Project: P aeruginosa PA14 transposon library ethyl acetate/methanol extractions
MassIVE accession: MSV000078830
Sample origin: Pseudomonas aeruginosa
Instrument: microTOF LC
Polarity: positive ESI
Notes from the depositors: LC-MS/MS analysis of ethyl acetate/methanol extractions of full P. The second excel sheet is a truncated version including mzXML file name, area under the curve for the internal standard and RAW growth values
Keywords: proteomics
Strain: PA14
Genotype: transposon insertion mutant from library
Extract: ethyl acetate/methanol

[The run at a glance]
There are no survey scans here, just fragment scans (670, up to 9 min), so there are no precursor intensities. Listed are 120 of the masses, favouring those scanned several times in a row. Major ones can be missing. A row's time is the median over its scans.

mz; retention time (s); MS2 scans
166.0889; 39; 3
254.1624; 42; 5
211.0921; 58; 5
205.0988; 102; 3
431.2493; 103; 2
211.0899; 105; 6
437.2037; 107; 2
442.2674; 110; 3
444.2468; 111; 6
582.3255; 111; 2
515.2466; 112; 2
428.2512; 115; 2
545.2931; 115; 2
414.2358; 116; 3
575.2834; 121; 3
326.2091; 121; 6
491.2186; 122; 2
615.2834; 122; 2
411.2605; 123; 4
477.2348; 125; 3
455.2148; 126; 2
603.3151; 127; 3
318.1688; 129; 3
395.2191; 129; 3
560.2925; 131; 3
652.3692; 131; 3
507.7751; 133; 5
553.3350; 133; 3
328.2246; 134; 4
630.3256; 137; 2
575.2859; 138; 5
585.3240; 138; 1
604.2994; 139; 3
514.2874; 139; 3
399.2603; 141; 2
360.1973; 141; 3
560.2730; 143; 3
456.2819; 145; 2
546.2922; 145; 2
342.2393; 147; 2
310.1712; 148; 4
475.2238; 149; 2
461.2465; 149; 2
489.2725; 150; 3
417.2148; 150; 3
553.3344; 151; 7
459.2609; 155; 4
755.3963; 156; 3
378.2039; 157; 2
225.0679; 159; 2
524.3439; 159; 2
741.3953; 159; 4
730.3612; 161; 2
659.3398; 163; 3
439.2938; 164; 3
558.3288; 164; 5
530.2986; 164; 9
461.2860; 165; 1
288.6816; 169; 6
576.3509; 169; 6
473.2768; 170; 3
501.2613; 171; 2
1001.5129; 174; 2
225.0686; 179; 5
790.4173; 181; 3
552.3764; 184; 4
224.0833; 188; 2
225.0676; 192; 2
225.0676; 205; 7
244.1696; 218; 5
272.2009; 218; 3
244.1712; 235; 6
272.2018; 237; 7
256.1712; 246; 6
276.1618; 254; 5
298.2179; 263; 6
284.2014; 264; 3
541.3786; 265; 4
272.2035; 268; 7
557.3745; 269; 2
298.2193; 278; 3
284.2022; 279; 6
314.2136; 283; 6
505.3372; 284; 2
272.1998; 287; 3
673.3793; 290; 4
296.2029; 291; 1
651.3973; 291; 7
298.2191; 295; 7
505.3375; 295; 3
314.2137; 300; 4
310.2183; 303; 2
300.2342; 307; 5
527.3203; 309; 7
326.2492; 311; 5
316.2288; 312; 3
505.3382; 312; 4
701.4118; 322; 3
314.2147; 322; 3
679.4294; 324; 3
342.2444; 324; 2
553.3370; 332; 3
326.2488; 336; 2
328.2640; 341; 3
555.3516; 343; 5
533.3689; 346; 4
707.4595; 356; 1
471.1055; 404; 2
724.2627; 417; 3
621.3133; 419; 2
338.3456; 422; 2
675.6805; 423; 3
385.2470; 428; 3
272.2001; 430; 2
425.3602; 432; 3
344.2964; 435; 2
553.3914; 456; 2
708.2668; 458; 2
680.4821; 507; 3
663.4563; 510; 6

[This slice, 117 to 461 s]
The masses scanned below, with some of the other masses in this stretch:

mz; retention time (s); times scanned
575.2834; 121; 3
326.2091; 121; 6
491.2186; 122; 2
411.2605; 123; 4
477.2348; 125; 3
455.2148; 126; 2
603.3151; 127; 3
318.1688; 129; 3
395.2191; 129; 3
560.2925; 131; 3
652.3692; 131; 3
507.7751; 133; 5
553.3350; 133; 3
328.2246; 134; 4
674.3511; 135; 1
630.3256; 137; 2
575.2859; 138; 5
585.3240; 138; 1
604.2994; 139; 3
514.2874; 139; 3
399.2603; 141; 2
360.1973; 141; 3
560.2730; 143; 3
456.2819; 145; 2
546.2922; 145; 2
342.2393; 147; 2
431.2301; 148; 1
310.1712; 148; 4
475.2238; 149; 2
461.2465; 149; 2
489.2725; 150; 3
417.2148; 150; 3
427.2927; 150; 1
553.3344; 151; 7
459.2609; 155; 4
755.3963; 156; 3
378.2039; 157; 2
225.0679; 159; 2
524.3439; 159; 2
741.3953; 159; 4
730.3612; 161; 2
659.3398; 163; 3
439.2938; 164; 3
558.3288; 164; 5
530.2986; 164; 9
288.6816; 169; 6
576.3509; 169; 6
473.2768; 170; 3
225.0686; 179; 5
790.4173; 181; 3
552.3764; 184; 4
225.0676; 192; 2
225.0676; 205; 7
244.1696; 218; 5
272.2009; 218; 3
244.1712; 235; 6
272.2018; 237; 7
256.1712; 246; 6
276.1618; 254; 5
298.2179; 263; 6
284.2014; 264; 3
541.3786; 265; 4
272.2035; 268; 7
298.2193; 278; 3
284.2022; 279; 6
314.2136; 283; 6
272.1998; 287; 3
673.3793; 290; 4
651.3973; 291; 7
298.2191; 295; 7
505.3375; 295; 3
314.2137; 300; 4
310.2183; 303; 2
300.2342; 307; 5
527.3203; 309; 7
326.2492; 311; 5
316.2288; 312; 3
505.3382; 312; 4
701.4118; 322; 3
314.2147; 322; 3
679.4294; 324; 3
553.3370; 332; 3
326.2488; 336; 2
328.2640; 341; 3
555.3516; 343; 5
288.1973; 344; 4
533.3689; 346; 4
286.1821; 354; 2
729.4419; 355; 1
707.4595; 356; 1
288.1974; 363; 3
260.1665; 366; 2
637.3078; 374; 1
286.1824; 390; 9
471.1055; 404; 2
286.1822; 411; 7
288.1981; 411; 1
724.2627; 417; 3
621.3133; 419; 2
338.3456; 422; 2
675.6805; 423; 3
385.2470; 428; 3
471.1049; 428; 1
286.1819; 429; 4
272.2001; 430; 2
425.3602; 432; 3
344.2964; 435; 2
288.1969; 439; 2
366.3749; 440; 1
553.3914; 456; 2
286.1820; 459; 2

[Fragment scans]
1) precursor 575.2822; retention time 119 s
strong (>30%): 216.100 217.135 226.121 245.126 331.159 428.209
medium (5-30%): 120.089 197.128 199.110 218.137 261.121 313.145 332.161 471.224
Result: [M+H]+ of C27H38N6O8; a weak lead is NC(=O)CCC(NC(=O)C1CCCN1C(=O)C1CCCN1C(=O)C(N)Cc1ccccc1)C(=O)NC(CO)C(=O)O or something close to it. Class: Polypeptides. A better scan would help confirm this.
Assigned peaks: m/z 197.128 C10H17N2O2+ | m/z 199.110 C14H15O+ | m/z 217.135 C13H17N2O+ | m/z 226.121 C15H16NO+

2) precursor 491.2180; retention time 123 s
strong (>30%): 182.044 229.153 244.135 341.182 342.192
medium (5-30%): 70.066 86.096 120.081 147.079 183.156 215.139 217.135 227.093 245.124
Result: Ion C20H35N4O8S+, likely [M+H]+ of C20H34N4O8S; structure open. Class: Polypeptides. A better scan would help confirm this.
Assigned peaks: m/z 70.066 C4H8N+ | m/z 86.096 C5H12N+ | m/z 120.081 C8H10N+ | m/z 182.044 C8H8NO4+ | m/z 215.139 C10H19N2O3+ | m/z 229.153 C11H21N2O3+ | m/z 245.124 C9H17N4O4+

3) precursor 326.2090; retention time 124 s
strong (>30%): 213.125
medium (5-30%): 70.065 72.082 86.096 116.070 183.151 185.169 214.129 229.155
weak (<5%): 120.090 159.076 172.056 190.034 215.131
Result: [M+H]+ of C16H27N3O4; a weak lead is Ile-Pro-Pro, CCC(C)C(N)C(=O)N1CCCC1C(=O)N1CCCC1C(=O)O or something close to it.
Structure candidates for C16H27N3O4 [M+H]+, most likely first: Ile-Pro-Pro, CCC(C)C(N)C(=O)N1CCCC1C(=O)N1CCCC1C(=O)O 0.32 | Leu-Pro-Pro, CC(C)CC(N)C(=O)N1CCCC1C(=O)N1CCCC1C(=O)O 0.26 | other 0.42
Assigned peaks: m/z 70.065 C4H8N+ | m/z 72.082 C4H10N+ | m/z 86.096 C5H12N+ | m/z 116.070 C5H10NO2+ | m/z 183.151 C10H19N2O+ | m/z 213.125 C10H17N2O3+ | m/z 229.155 C11H21N2O3+ (C5H7NO lost)

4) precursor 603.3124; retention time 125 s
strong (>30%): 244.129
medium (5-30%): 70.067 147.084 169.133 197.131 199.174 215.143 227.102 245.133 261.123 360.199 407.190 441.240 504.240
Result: Best ion formula, uncertain: C29H43N6O8+.
Structure candidates for C29H42N6O8 [M+H]+, most likely first: CC(C)C(N)C(=O)N1CCCC1C(=O)NC(Cc1ccc(O)cc1)C(=O)N1CCCC1C(=O)NC(CCC(N)=O)C(=O)O 0.16 | CC(C)C(NC(=O)C1CCCN1)C(=O)NC(Cc1ccc(O)cc1)C(=O)NC(CCC(N)=O)C(=O)N1CCCC1C(=O)O (in silico) 0.10 | other 0.74
Assigned peaks: m/z 169.133 C9H17N2O+ | m/z 215.143 C15H19O+ | m/z 244.129 C10H18N3O4+ | m/z 261.123 C14H17N2O3+ | m/z 504.240 C24H34N5O7+ (C5H9NO lost)

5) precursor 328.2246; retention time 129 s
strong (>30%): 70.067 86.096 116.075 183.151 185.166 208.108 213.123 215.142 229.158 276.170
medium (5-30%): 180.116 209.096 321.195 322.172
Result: Best ion formula, uncertain: C16H30N3O4+.
Structure candidates for C16H29N3O4 [M+H]+, most likely first: Ile-Pro-Val, CCC(C)C(N)C(=O)N1CCCC1C(=O)NC(C(=O)O)C(C)C 0.10 | CCC(C)C(NC(=O)C1CCCN1C(=O)C(N)C(C)C)C(=O)O 0.08 | Ile-Val-Pro, CCC(C)C(N)C(=O)NC(C(=O)N1CCCC1C(=O)O)C(C)C 0.06 | Val-Ile-Pro, CCC(C)C(NC(=O)C(N)C(C)C)C(=O)N1CCCC1C(=O)O 0.04 | Diprotin B, CC(C)CC(NC(=O)C1CCCN1C(=O)C(N)C(C)C)C(=O)O 0.04 | other 0.68
Assigned peaks: m/z 70.067 C4H8N+ | m/z 86.096 C5H12N+ | m/z 183.151 C10H19N2O+ | m/z 185.166 C10H21N2O+ | m/z 213.123 C10H17N2O3+ | m/z 276.170 C15H22N3O2+

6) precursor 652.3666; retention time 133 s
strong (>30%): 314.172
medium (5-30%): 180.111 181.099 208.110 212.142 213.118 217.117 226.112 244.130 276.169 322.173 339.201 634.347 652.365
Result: Ion C30H50N7O9+, likely [M+H]+ of C30H49N7O9; structure open. Class: Polypeptides. A better scan would help confirm this.
Structure candidates for C30H49N7O9 [M+H]+, most likely first: CC(C)CC(NC(=O)C1CCCN1C(=O)C(N)CCC(N)=O)C(=O)N1CCCC1C(=O)N1CCCC1C(=O)NC(C(=O)O)C(C)O (in silico) 0.11 | other 0.89
Assigned peaks: m/z 212.142 C15H18N+ | m/z 213.118 C5H17N4O5+ | m/z 226.112 C5H16N5O5+ | m/z 652.365 C30H50N7O9+ (precursor)

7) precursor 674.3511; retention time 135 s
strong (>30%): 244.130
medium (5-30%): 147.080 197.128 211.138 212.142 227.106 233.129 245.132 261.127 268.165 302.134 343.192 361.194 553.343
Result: Elutes with scan 6, and the two masses fit one molecule, C30H49N7O9, as [M+H]+ there and [M+Na]+ here. So this ion is probably C30H49N7NaO9+.

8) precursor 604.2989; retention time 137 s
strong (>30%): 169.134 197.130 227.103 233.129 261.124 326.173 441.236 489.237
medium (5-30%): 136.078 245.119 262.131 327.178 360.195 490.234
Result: [M+H]+ of C29H41N5O9; a weak lead is beta-casochemotide-1, CC(C)C(NC(=O)C1CCCN1C(=O)C(N)Cc1ccc(O)cc1)C(=O)NC(CCC(=O)O)C(=O)N1CCCC1C(=O)O or something close to it. A better scan would help confirm this.
Structure candidates for C29H41N5O9 [M+H]+, most likely first: beta-casochemotide-1, CC(C)C(NC(=O)C1CCCN1C(=O)C(N)Cc1ccc(O)cc1)C(=O)NC(CCC(=O)O)C(=O)N1CCCC1C(=O)O 0.37 | other 0.63
Assigned peaks: m/z 169.134 C9H17N2O+ | m/z 197.130 C10H17N2O2+ | m/z 227.103 C10H15N2O4+ | m/z 233.129 C13H17N2O2+ | m/z 261.124 C14H17N2O3+ | m/z 489.237 C24H33N4O7+

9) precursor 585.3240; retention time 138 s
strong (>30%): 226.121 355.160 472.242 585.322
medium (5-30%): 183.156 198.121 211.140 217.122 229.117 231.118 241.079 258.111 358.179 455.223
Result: Ion C26H45N6O9+, likely [M+H]+ of C26H44N6O9; structure open. A better scan would help confirm this.
Structure candidates for C26H44N6O9 [M+H]+, most likely first: CCC(C)C(N)C(=O)N1CCCC1C(=O)NC(CCC(N)=O)C(=O)NC(CCC(=O)O)C(=O)NC(C(=O)O)C(C)C (in silico) 0.06 | CC(C)CC(N)C(=O)N1CCCC1C(=O)NC(CCC(N)=O)C(=O)NC(CCC(=O)O)C(=O)NC(C(=O)O)C(C)C (in silico) 0.04 | other 0.90
Assigned peaks: m/z 211.140 C6H19N4O4+ | m/z 358.179 C12H28N3O9+ | m/z 585.322 C26H45N6O9+ (precursor)

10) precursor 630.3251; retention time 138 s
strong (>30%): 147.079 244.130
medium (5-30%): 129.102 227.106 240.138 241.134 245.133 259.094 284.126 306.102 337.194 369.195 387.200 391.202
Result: Ion C30H44N7O8+, likely [M+H]+ of C30H43N7O8; structure open. Class: Polypeptides. A better scan would help confirm this.
Structure candidates for C30H43N7O8 [M+H]+, most likely first: NCCCCC(NC(=O)C1CCC(=O)N1)C(=O)NC(Cc1ccccc1)C(=O)N1CCCC1C(=O)NC(CCC(N)=O)C(=O)O (in silico) 0.15 | other 0.85
Assigned peaks: m/z 129.102 C6H13N2O+ | m/z 240.138 C16H18NO+ | m/z 241.134 C15H17N2O+

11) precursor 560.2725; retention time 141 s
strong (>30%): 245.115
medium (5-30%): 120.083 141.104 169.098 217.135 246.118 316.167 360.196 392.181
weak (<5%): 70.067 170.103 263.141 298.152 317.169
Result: [M+H]+ of C27H37N5O8; probably CC(N)C(=O)N1CCCC1C(=O)NC(Cc1ccccc1)C(=O)N1CCCC1C(=O)NC(CCC(=O)O)C(=O)O or a near isomer. Class: Polypeptides.
Assigned peaks: m/z 141.104 C7H13N2O+ | m/z 169.098 C8H13N2O2+ | m/z 217.135 C13H17N2O+ | m/z 360.196 C24H26NO2+

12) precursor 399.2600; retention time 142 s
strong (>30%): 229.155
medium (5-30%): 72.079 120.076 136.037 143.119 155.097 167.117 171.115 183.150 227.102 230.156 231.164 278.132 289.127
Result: Best ion formula, uncertain: C19H35N4O5+.
Structure candidates for C19H34N4O5 [M+H]+, most likely first: CCC(C)C(NC(=O)C1CCCN1C(=O)C(NC(=O)C(C)N)C(C)C)C(=O)O 0.21 | other 0.79
Assigned peaks: m/z 72.079 C4H10N+ | m/z 120.076 C3H10N3O2+ | m/z 143.119 C7H15N2O+ | m/z 167.117 C9H15N2O+ | m/z 171.115 C13H15+ | m/z 183.150 C10H19N2O+ | m/z 227.102 C10H15N2O4+ | m/z 229.155 C11H21N2O3+

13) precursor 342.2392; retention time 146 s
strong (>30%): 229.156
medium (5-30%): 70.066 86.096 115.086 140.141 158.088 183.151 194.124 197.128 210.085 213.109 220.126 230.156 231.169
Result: [M+H]+ of C17H31N3O4; a weak lead is diprotin A, CCC(C)C(N)C(=O)N1CCCC1C(=O)NC(C(=O)O)C(C)CC or something close to it. Class: Carboxylic acids and derivatives.
Structure candidates for C17H31N3O4 [M+H]+, most likely first: diprotin A, CCC(C)C(N)C(=O)N1CCCC1C(=O)NC(C(=O)O)C(C)CC 0.26 | Ile-Pro-Leu, CCC(C)C(N)C(=O)N1CCCC1C(=O)NC(CC(C)C)C(=O)O 0.04 | Leu-Pro-Ile, CCC(C)C(NC(=O)C1CCCN1C(=O)C(N)CC(C)C)C(=O)O 0.03 | other 0.67
Assigned peaks: m/z 70.066 C4H8N+ | m/z 86.096 C5H12N+ | m/z 115.086 C5H11N2O+ | m/z 183.151 C10H19N2O+ | m/z 197.128 C10H17N2O2+ | m/z 230.156 C15H20NO+ | m/z 231.169 C11H23N2O3+

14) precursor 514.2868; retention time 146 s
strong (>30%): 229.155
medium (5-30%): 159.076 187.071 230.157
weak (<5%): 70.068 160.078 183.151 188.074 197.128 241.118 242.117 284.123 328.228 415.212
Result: Best ion formula, uncertain: C23H40N5O8+. A better scan would help confirm this.
Assigned peaks: m/z 159.076 C6H11N2O3+ | m/z 187.071 C7H11N2O4+ | m/z 229.155 C11H21N2O3+

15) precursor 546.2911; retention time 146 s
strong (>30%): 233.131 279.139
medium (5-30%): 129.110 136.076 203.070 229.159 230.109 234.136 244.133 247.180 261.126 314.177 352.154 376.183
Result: [M+H]+ of C27H39N5O7; a weak lead is CC(N)C(=O)NC(C(=O)N1CCCC1C(=O)NC(Cc1ccc(O)cc1)C(=O)N1CCCC1C(=O)O)C(C)C or something close to it. Class: Polypeptides. A better scan would help confirm this.
Assigned peaks: m/z 136.076 C8H10NO+ | m/z 203.070 C12H11O3+ | m/z 229.159 C16H21O+ | m/z 244.133 C15H18NO2+ | m/z 247.180 C15H23N2O+ | m/z 279.139 C19H19O2+ | m/z 314.177 C19H24NO3+

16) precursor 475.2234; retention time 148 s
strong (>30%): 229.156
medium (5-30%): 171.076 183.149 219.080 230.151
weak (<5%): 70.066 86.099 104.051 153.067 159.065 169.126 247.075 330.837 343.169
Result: Ion formula C20H35N4O7S+; adduct and structure open. A better scan would help confirm this.
Assigned peaks: m/z 70.066 C4H8N+ | m/z 153.067 C7H9N2O2+ | m/z 171.076 C7H11N2O3+ | m/z 183.149 C10H19N2O+ | m/z 230.151 C10H20N3O3+

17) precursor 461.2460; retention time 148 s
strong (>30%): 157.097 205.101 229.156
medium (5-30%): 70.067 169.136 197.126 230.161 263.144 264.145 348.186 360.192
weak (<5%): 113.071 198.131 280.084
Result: Ion C20H37N4O6S+, likely [M+H]+ of C20H36N4O6S; structure open. Class: Carboxylic acids and derivatives. A better scan would help confirm this.
Structure candidates for C20H36N4O6S [M+H]+, most likely first: CCC(C)C(NC(=O)C1CCCN1C(=O)C(CCSC)NC(=O)C(N)C(C)O)C(=O)O (in silico) 0.10 | CSCCC(NC(=O)C(N)C(C)O)C(=O)N1CCCC1C(=O)NC(CC(C)C)C(=O)O (in silico) 0.05 | other 0.85
Assigned peaks: m/z 70.067 C4H8N+ | m/z 157.097 C7H13N2O2+ | m/z 197.126 C5H17N4O4+ | m/z 198.131 C11H20NS+ | m/z 348.186 C16H30NO5S+

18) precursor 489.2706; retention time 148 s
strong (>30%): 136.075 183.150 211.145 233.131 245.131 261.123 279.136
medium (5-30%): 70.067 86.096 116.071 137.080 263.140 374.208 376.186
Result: [M+H]+ of C25H36N4O6; a weak lead is CC(C)CC(N)C(=O)N1CCCC1C(=O)NC(Cc1ccc(O)cc1)C(=O)N1CCCC1C(=O)O or something close to it. Class: Polypeptides.
Structure candidates for C25H36N4O6 [M+H]+, most likely first: CC(C)CC(N)C(=O)N1CCCC1C(=O)NC(Cc1ccc(O)cc1)C(=O)N1CCCC1C(=O)O 0.38 | CCC(C)C(N)C(=O)N1CCCC1C(=O)NC(Cc1ccc(O)cc1)C(=O)N1CCCC1C(=O)O (in silico) 0.06 | other 0.56
Assigned peaks: m/z 86.096 C5H12N+ | m/z 116.071 C5H10NO2+ | m/z 136.075 C8H10NO+ | m/z 183.150 C10H19N2O+ | m/z 211.145 C11H19N2O2+ | m/z 261.123 C14H17N2O3+ | m/z 374.208 C20H28N3O4+ | m/z 376.186 C19H26N3O5+

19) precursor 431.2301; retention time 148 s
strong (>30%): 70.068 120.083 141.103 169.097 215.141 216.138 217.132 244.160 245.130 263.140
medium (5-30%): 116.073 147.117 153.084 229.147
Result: Ion C22H31N4O5+, likely [M+H]+ of C22H30N4O5; structure open. Class: Polypeptides. A better scan would help confirm this.
Structure candidates for C22H30N4O5 [M+H]+, most likely first: CC(N)C(=O)N1CCCC1C(=O)NC(Cc1ccccc1)C(=O)N1CCCC1C(=O)O (in silico) 0.17 | other 0.83
Assigned peaks: m/z 141.103 C7H13N2O+ | m/z 147.117 C11H15+ | m/z 169.097 C8H13N2O2+ | m/z 216.138 C14H18NO+ | m/z 229.147 C13H17N4+

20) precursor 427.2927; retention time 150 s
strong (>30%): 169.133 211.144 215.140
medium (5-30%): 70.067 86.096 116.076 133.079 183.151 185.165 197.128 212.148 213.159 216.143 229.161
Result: Ion C21H39N4O5+, likely [M+H]+ of C21H38N4O5; structure open. Class: Polypeptides.
Structure candidates for C21H38N4O5 [M+H]+, most likely first: CC(C)CC(NC(=O)C(N)C(C)C)C(=O)N1CCCC1C(=O)NC(C(=O)O)C(C)C 0.23 | CCC(C)C(NC(=O)C(N)C(C)C)C(=O)N1CCCC1C(=O)NC(C(=O)O)C(C)C (in silico) 0.09 | other 0.68
Assigned peaks: m/z 86.096 C5H12N+ | m/z 169.133 C9H17N2O+ | m/z 183.151 C10H19N2O+ | m/z 185.165 C10H21N2O+ | m/z 197.128 C10H17N2O2+ | m/z 211.144 C11H19N2O2+ | m/z 213.159 C11H21N2O2+ | m/z 215.140 C10H19N2O3+ | m/z 229.161 C16H21O+

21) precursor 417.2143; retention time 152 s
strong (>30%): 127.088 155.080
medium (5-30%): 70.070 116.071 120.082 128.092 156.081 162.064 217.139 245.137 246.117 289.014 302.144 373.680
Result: Ion C21H29N4O5+, likely [M+H]+ of C21H28N4O5; structure open. A better scan would help confirm this.
Structure candidates for C21H28N4O5 [M+H]+, most likely first: NC(Cc1ccccc1)C(=O)N1CCCC1C(=O)NCC(=O)N1CCCC1C(=O)O 0.15 | NCC(=O)N1CCCC1C(=O)NC(Cc1ccccc1)C(=O)N1CCCC1C(=O)O (in silico) 0.03 | O=C(CNC(=O)C1CCCN1)NC(Cc1ccccc1)C(=O)N1CCCC1C(=O)O (in silico) 0.03 | other 0.79
Assigned peaks: m/z 116.071 C5H10NO2+ | m/z 120.082 C8H10N+ | m/z 127.088 C6H11N2O+ | m/z 155.080 C7H11N2O2+

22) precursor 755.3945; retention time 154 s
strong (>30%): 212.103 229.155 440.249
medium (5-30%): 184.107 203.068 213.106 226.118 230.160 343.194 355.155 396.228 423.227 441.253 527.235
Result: Ion C33H55N8O12+, likely [M+H]+ of C33H54N8O12; structure open.
Assigned peaks: m/z 184.107 C8H14N3O2+ | m/z 212.103 C9H14N3O3+ | m/z 226.118 C10H16N3O3+

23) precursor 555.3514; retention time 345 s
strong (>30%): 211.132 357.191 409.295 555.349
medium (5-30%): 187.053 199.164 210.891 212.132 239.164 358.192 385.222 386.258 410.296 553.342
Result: [M+Na]+ of C28H52O9; a weak lead is CCCCCCCCCC(CC(=O)O)OC(=O)CC(CCCCCCC)OC1OC(C)C(O)C(O)C1O or something close to it. Class: Fatty Acyls.
Structure candidates for C28H52O9 [M+Na]+, most likely first: CCCCCCCCCC(CC(=O)O)OC(=O)CC(CCCCCCC)OC1OC(C)C(O)C(O)C1O 0.40 | CCCCCCCCCC(CC(=O)OC(CCCCCCC)CC(=O)O)OC1OC(C)C(O)C(O)C1O 0.15 | other 0.45

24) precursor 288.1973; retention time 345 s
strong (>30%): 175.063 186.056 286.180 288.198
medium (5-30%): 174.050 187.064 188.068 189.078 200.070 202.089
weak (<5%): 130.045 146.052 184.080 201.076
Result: Likely calcium adduct ion: CaC17H30N+.

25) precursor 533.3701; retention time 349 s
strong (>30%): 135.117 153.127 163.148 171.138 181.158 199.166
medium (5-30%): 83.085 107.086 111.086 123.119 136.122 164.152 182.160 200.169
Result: Appears at about the same time as scan 23, and the two masses fit one molecule, C28H52O9, as [M+Na]+ there and [M+H]+ here. Going by this scan only: [M+H]+ of C28H52O9; a weak lead is CCCCCCCCCC(CC(=O)OC(CCCCCCC)CC(=O)O)OC1OC(C)C(O)C(O)C1O or something close to it. Class: Fatty Acyls.
Structure candidates for C28H52O9 [M+H]+, most likely first: CCCCCCCCCC(CC(=O)OC(CCCCCCC)CC(=O)O)OC1OC(C)C(O)C(O)C1O 0.26 | CCCCCCCCCC(CC(=O)O)OC(=O)CC(CCCCCCC)OC1OC(C)C(O)C(O)C1O 0.18 | other 0.56
Assigned peaks: m/z 83.085 C6H11+ | m/z 107.086 C8H11+ | m/z 135.117 C10H15+ | m/z 153.127 C10H17O+ | m/z 163.148 C12H19+ | m/z 171.138 C10H19O2+ | m/z 181.158 C12H21O+

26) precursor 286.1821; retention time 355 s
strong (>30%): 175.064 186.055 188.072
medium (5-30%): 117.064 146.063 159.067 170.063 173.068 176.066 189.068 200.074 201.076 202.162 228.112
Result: Likely calcium adduct ion: CaC15H29NNa+.

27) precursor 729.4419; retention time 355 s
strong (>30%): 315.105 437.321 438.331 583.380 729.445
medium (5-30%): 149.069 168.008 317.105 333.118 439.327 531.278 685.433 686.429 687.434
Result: Ion C36H66NaO13+, likely [M+Na]+ of C36H66O13; structure open. A better scan would help confirm this.
Structure candidates for C36H66O13 [M+Na]+, most likely first: CCCCCCCCCCCC(CC(=O)OC(CCCCCCC)CC(=O)O)OC1OC(C)C(O)C(O)C1OC1OC(C)C(O)C(O)C1O (in silico) 0.16 | other 0.84
Assigned peaks: m/z 437.321 C24H46NaO5+ | m/z 583.380 C30H56NaO9+ | m/z 729.445 C36H66NaO13+ (precursor)

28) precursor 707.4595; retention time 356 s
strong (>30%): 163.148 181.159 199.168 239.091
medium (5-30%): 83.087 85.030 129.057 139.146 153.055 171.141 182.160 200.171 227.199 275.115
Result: Comes out with scan 27, and together they fit one molecule, C36H66O13, as [M+Na]+ there and [M+H]+ here. The ion is then C36H67O13+.
Assigned peaks: m/z 85.030 C4H5O2+ | m/z 139.146 C10H19+ | m/z 153.055 C8H9O3+ | m/z 163.148 C12H19+ | m/z 181.159 C12H21O+ | m/z 199.168 C12H23O2+ | m/z 227.199 C14H27O2+ | m/z 239.091 C12H15O5+ | m/z 275.115 C12H19O7+

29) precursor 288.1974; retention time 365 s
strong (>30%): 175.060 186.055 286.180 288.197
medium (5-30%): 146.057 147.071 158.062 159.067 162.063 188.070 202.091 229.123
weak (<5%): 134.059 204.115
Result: Ion formula C18H26NO2+; adduct and structure open.

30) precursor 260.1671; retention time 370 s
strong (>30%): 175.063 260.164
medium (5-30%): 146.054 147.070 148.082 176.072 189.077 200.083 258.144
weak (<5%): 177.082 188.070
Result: Ion C16H22NO2+, likely [M+H]+ of C16H21NO2; structure open.
Structure candidates for C16H21NO2 [M+H]+, most likely first: 2-heptyl-3-hydroxy-4(1H)-Quinolone, CCCCCCCc1nc2ccccc2c(O)c1O 0.24 | other 0.76
Assigned peaks: m/z 176.072 C10H10NO2+ (C6H12 lost) | m/z 188.070 C11H10NO2+ (C5H12 lost) | m/z 260.164 C16H22NO2+ (precursor)

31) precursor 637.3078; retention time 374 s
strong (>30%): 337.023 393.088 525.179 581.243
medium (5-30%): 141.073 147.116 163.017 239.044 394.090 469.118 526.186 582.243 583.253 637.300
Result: Best ion formula, uncertain: C33H51O8P2+.
Structure candidates for C33H50O8P2 [M+H]+, most likely first: CC(C)(C)c1ccc(OP2(=O)OCC3(CO2)COP(=O)(Oc2ccc(C(C)(C)C)cc2C(C)(C)C)OC3)c(C(C)(C)C)c1 0.47 | other 0.53
Assigned peaks: m/z 147.116 C11H15+ | m/z 393.088 C15H23O8P2+ | m/z 469.118 C21H27O8P2+ | m/z 525.179 C25H35O8P2+ | m/z 581.243 C29H43O8P2+ (C4H8 lost) | m/z 583.253 C29H45O8P2+ (C4H6 lost) | m/z 637.300 C33H51O8P2+ (precursor)

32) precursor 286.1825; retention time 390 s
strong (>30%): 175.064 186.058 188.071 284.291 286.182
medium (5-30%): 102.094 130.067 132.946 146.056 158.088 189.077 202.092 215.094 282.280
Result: Best ion formula, uncertain: C18H24NO2+. A better scan would help confirm this.

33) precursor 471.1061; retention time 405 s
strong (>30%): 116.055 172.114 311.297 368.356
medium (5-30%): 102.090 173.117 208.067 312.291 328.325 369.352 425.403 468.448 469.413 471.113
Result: Best ion formula, uncertain: C26H16N4NaO4+. This ion alone may not settle the call. Much of the strong signal is not assigned to this ion.

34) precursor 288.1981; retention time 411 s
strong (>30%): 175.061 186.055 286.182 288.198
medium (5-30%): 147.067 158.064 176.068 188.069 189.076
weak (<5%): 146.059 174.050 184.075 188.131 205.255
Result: Ion formula C18H26NO2+; adduct and structure open.

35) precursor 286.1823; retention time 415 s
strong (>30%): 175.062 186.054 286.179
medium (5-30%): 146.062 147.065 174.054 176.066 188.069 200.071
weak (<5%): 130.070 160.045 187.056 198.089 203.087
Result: Likely calcium adduct ion: CaC15H29NNa+.

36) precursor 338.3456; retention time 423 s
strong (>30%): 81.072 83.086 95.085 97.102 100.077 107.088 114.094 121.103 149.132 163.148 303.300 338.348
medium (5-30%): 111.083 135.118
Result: Ion C22H44NO+, likely [M+H]+ of C22H43NO; structure open. A better scan would help confirm this.
Assigned peaks: m/z 83.086 C6H11+ | m/z 95.085 C7H11+ | m/z 97.102 C7H13+ | m/z 100.077 C5H10NO+ | m/z 135.118 C10H15+ | m/z 149.132 C11H17+ | m/z 163.148 C12H19+

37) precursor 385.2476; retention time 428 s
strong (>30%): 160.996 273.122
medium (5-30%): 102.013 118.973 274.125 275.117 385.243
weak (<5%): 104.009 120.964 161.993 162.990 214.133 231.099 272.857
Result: Ion C19H37N4S2+, likely [M+H]+ of C19H36N4S2; structure open.
Structure candidates for C19H36N4S2 [M+H]+, most likely first: 4,6-bis(octylsulfanyl)-1,3,5-triazin-2-amine, CCCCCCCCSc1nc(N)nc(SCCCCCCCC)n1 0.23 | 6-(dioctylamino)-1H-1,3,5-triazine-2,4-dithione, CCCCCCCCN(CCCCCCCC)c1nc(=S)[nH]c(=S)[nH]1 0.09 | CCCCC(CC)CSc1nc(N)nc(SCC(CC)CCCC)n1 (in silico) 0.07 | 6-[bis(2-ethylhexyl)amino]-1H-1,3,5-triazine-2,4-dithione, CCCCC(CC)CN(CC(CC)CCCC)c1nc(=S)[nH]c(=S)[nH]1 0.03 | other 0.58
Assigned peaks: m/z 118.973 C2H3N2S2+ | m/z 273.122 C11H21N4S2+ | m/z 385.243 C19H37N4S2+ (precursor)

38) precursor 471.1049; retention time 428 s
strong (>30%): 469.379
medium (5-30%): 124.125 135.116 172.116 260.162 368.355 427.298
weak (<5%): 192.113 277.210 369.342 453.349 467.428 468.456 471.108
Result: Best ion formula, uncertain: C26H16N4NaO4+. This ion alone may not settle the call. Much of the strong signal is not assigned to this ion.

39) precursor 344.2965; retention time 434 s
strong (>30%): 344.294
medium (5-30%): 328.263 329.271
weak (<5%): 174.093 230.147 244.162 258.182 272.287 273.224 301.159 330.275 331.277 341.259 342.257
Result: Best ion formula, uncertain: C23H38NO+. A better scan would help confirm this.
Assigned peaks: m/z 174.093 C11H12NO+ | m/z 273.224 C19H29O+ (C4H9N lost) | m/z 328.263 C22H34NO+ (CH4 lost) | m/z 344.294 C23H38NO+ (precursor)

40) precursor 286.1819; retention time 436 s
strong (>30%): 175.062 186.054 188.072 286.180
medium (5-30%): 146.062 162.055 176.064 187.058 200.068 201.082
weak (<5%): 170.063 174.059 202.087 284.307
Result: Likely calcium adduct ion: CaC15H29NNa+.

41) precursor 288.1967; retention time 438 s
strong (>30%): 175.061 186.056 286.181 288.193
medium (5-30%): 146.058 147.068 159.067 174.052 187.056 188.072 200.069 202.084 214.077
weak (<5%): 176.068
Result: Ion formula C18H26NO2+; adduct and structure open.

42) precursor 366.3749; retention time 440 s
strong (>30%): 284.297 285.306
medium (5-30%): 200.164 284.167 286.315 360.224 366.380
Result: Ion C24H48NO+, likely [M+H]+ of C24H47NO; structure open. A better scan would help confirm this.
Structure candidates for C24H47NO [M+H]+, most likely first: N-cyclohexyloctadecanamide, CCCCCCCCCCCCCCCCCC(=O)NC1CCCCC1 0.23 | other 0.77
Assigned peaks: m/z 284.297 C18H38NO+ (C6H10 lost)

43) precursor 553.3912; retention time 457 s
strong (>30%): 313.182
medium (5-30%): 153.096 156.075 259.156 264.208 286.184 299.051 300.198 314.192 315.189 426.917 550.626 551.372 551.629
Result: Best ion formula, uncertain: C30H58NaO5S+. A better scan would help confirm this.
Structure candidates for C30H58O5S [M+Na]+, most likely first: Didodecyl 3,3'-sulphinylbispropionate, CCCCCCCCCCCCOC(=O)CC[S+]([O-])CCC(=O)OCCCCCCCCCCCC 0.24 | other 0.76
Assigned peaks: m/z 259.156 C13H23O5+

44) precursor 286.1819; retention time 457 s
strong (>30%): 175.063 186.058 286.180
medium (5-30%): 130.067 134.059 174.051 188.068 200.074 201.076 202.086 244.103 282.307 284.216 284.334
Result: Likely calcium adduct ion: CaC15H29NNa+.

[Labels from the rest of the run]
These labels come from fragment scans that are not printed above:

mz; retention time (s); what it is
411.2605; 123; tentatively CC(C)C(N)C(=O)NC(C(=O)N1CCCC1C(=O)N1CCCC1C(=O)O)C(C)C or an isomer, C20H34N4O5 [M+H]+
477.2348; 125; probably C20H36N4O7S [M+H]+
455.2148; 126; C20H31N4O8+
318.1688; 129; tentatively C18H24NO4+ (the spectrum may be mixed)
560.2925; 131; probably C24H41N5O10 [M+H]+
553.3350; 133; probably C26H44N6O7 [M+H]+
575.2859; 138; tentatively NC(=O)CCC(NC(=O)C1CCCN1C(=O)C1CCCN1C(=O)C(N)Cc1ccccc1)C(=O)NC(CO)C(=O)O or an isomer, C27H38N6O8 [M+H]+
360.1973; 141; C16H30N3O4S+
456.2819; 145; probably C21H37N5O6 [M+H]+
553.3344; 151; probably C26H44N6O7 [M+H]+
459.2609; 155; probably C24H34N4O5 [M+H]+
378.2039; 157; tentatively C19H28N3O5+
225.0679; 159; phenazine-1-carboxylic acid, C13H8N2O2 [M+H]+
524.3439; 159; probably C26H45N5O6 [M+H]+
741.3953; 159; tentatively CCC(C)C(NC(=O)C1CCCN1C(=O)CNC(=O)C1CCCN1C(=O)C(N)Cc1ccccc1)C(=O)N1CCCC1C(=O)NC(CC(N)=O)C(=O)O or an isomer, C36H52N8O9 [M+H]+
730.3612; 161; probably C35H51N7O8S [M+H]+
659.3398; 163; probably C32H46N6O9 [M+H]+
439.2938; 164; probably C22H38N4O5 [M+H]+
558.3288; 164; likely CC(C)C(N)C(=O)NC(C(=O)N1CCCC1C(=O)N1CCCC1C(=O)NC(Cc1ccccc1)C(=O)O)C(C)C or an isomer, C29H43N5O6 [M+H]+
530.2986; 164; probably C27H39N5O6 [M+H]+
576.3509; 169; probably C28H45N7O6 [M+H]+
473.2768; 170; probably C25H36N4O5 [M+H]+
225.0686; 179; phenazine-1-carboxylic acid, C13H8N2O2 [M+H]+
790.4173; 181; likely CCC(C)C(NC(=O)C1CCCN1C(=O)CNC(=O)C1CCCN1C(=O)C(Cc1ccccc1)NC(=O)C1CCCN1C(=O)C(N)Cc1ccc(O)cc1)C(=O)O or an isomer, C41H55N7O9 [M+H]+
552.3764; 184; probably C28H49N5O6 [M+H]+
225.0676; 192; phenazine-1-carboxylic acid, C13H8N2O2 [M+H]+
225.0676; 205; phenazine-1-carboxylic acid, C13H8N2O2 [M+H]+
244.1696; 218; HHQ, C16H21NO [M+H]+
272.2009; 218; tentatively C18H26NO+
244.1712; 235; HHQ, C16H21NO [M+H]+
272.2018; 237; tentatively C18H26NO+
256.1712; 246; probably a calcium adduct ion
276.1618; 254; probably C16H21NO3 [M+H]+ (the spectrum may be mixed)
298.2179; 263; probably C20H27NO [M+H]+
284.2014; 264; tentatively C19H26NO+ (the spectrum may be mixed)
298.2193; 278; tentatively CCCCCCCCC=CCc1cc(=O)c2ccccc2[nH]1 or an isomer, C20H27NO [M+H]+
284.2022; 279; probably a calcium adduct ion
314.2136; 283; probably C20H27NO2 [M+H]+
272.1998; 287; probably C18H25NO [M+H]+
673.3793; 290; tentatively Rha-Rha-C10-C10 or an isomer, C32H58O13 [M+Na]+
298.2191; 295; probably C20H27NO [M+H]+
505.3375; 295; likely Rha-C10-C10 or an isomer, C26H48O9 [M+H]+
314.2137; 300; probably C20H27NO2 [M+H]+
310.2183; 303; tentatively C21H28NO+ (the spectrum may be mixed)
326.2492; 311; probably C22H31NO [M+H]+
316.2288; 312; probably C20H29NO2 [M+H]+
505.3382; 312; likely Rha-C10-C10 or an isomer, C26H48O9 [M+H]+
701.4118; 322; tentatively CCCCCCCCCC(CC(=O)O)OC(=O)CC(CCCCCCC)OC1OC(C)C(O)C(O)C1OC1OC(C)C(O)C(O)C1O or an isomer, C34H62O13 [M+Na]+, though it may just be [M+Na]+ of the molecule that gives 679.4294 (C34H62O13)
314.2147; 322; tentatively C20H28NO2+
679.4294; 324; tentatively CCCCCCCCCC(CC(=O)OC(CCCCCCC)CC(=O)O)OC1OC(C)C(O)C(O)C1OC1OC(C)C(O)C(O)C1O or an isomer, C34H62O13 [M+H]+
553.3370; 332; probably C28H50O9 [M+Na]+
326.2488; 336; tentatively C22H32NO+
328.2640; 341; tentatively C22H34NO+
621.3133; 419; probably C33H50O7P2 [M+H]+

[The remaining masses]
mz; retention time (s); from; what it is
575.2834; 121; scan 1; tentatively NC(=O)CCC(NC(=O)C1CCCN1C(=O)C1CCCN1C(=O)C(N)Cc1ccccc1)C(=O)NC(CO)C(=O)O or an isomer, C27H38N6O8 [M+H]+
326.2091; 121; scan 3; tentatively Ile-Pro-Pro or an isomer, C16H27N3O4 [M+H]+
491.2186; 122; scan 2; probably C20H34N4O8S [M+H]+
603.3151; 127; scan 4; tentatively C29H43N6O8+
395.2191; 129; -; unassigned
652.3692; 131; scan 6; probably C30H49N7O9 [M+H]+
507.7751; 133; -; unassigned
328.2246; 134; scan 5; tentatively C16H30N3O4+
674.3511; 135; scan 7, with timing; probably [M+Na]+ of the molecule that gives 652.3692 (C30H49N7O9)
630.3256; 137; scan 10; probably C30H43N7O8 [M+H]+
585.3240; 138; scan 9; probably C26H44N6O9 [M+H]+
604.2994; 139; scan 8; tentatively beta-casochemotide-1 or an isomer, C29H41N5O9 [M+H]+
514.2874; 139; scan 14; tentatively C23H40N5O8+
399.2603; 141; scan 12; tentatively C19H35N4O5+
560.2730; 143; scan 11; likely CC(N)C(=O)N1CCCC1C(=O)NC(Cc1ccccc1)C(=O)N1CCCC1C(=O)NC(CCC(=O)O)C(=O)O or an isomer, C27H37N5O8 [M+H]+
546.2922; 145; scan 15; tentatively CC(N)C(=O)NC(C(=O)N1CCCC1C(=O)NC(Cc1ccc(O)cc1)C(=O)N1CCCC1C(=O)O)C(C)C or an isomer, C27H39N5O7 [M+H]+
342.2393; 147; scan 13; tentatively diprotin A or an isomer, C17H31N3O4 [M+H]+
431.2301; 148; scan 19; probably C22H30N4O5 [M+H]+
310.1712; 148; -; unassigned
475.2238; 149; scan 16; probably C20H35N4O7S+
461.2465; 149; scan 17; probably C20H36N4O6S [M+H]+
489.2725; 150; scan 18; tentatively CC(C)CC(N)C(=O)N1CCCC1C(=O)NC(Cc1ccc(O)cc1)C(=O)N1CCCC1C(=O)O or an isomer, C25H36N4O6 [M+H]+
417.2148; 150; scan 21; probably C21H28N4O5 [M+H]+
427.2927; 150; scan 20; probably C21H38N4O5 [M+H]+
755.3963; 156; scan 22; probably C33H54N8O12 [M+H]+
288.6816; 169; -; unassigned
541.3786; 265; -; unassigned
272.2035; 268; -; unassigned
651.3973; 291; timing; probably [M+H]+ of the molecule that gives 673.3793 (tentatively Rha-Rha-C10-C10 or an isomer)
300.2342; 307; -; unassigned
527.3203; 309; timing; probably [M+Na]+ of the molecule that gives 505.3382 (likely Rha-C10-C10 or an isomer)
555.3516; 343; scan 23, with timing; tentatively CCCCCCCCCC(CC(=O)O)OC(=O)CC(CCCCCCC)OC1OC(C)C(O)C(O)C1O or an isomer, C28H52O9 [M+Na]+, though it may just be [M+Na]+ of the molecule that gives 533.3689 (C28H52O9)
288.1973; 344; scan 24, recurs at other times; probably a calcium adduct ion (perhaps background, or a peak's tail)
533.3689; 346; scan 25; tentatively CCCCCCCCCC(CC(=O)OC(CCCCCCC)CC(=O)O)OC1OC(C)C(O)C(O)C1O or an isomer, C28H52O9 [M+H]+
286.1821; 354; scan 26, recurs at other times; probably a calcium adduct ion (perhaps background, or a peak's tail)
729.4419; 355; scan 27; probably C36H66O13 [M+Na]+
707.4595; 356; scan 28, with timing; probably [M+H]+ of the molecule that gives 729.4419 (C36H66O13)
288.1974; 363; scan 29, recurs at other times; probably C18H26NO2+ (perhaps background, or a peak's tail)
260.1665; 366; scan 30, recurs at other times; probably C16H21NO2 [M+H]+ (perhaps background, or a peak's tail)
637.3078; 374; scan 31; tentatively C33H51O8P2+
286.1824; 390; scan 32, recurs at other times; tentatively C18H24NO2+ (perhaps background, or a peak's tail)
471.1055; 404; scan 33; tentatively C26H16N4NaO4+ (the spectrum may be mixed)
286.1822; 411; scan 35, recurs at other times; probably a calcium adduct ion (perhaps background, or a peak's tail)
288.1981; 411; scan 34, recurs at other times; probably C18H26NO2+ (perhaps background, or a peak's tail)
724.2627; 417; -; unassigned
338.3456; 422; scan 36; probably C22H43NO [M+H]+
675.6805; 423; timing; probably [2M+H]+ of the molecule that gives 338.3456 (C22H43NO)
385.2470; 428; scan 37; probably C19H36N4S2 [M+H]+
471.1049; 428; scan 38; tentatively C26H16N4NaO4+ (the spectrum may be mixed)
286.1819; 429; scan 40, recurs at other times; probably a calcium adduct ion (perhaps background, or a peak's tail)
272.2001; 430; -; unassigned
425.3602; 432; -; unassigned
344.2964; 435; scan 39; tentatively C23H38NO+
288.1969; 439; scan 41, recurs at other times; probably C18H26NO2+ (perhaps background, or a peak's tail)
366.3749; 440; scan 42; probably C24H47NO [M+H]+
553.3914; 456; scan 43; tentatively C30H58NaO5S+
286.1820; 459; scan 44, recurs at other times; probably a calcium adduct ion (perhaps background, or a peak's tail)

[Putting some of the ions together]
- At 131 s, 2 masses probably come from one molecule, C30H49N7O9: 652.3692 [M+H]+ and 674.3511 [M+Na]+.
- At 290 s, 2 masses probably come from one molecule, tentatively Rha-Rha-C10-C10 or an isomer (C32H58O13): 673.3793 [M+Na]+ and 651.3973 [M+H]+.
- At 312 s, 2 masses probably come from one molecule, likely Rha-C10-C10 or an isomer (C26H48O9): 505.3382 [M+H]+ and 527.3203 [M+Na]+.
- At 355 s, 2 masses probably come from one molecule, C36H66O13: 729.4419 [M+Na]+ and 707.4595 [M+H]+.
- At 422 s, 2 masses probably come from one molecule, C22H43NO: 338.3456 [M+H]+ and 675.6805 [2M+H]+.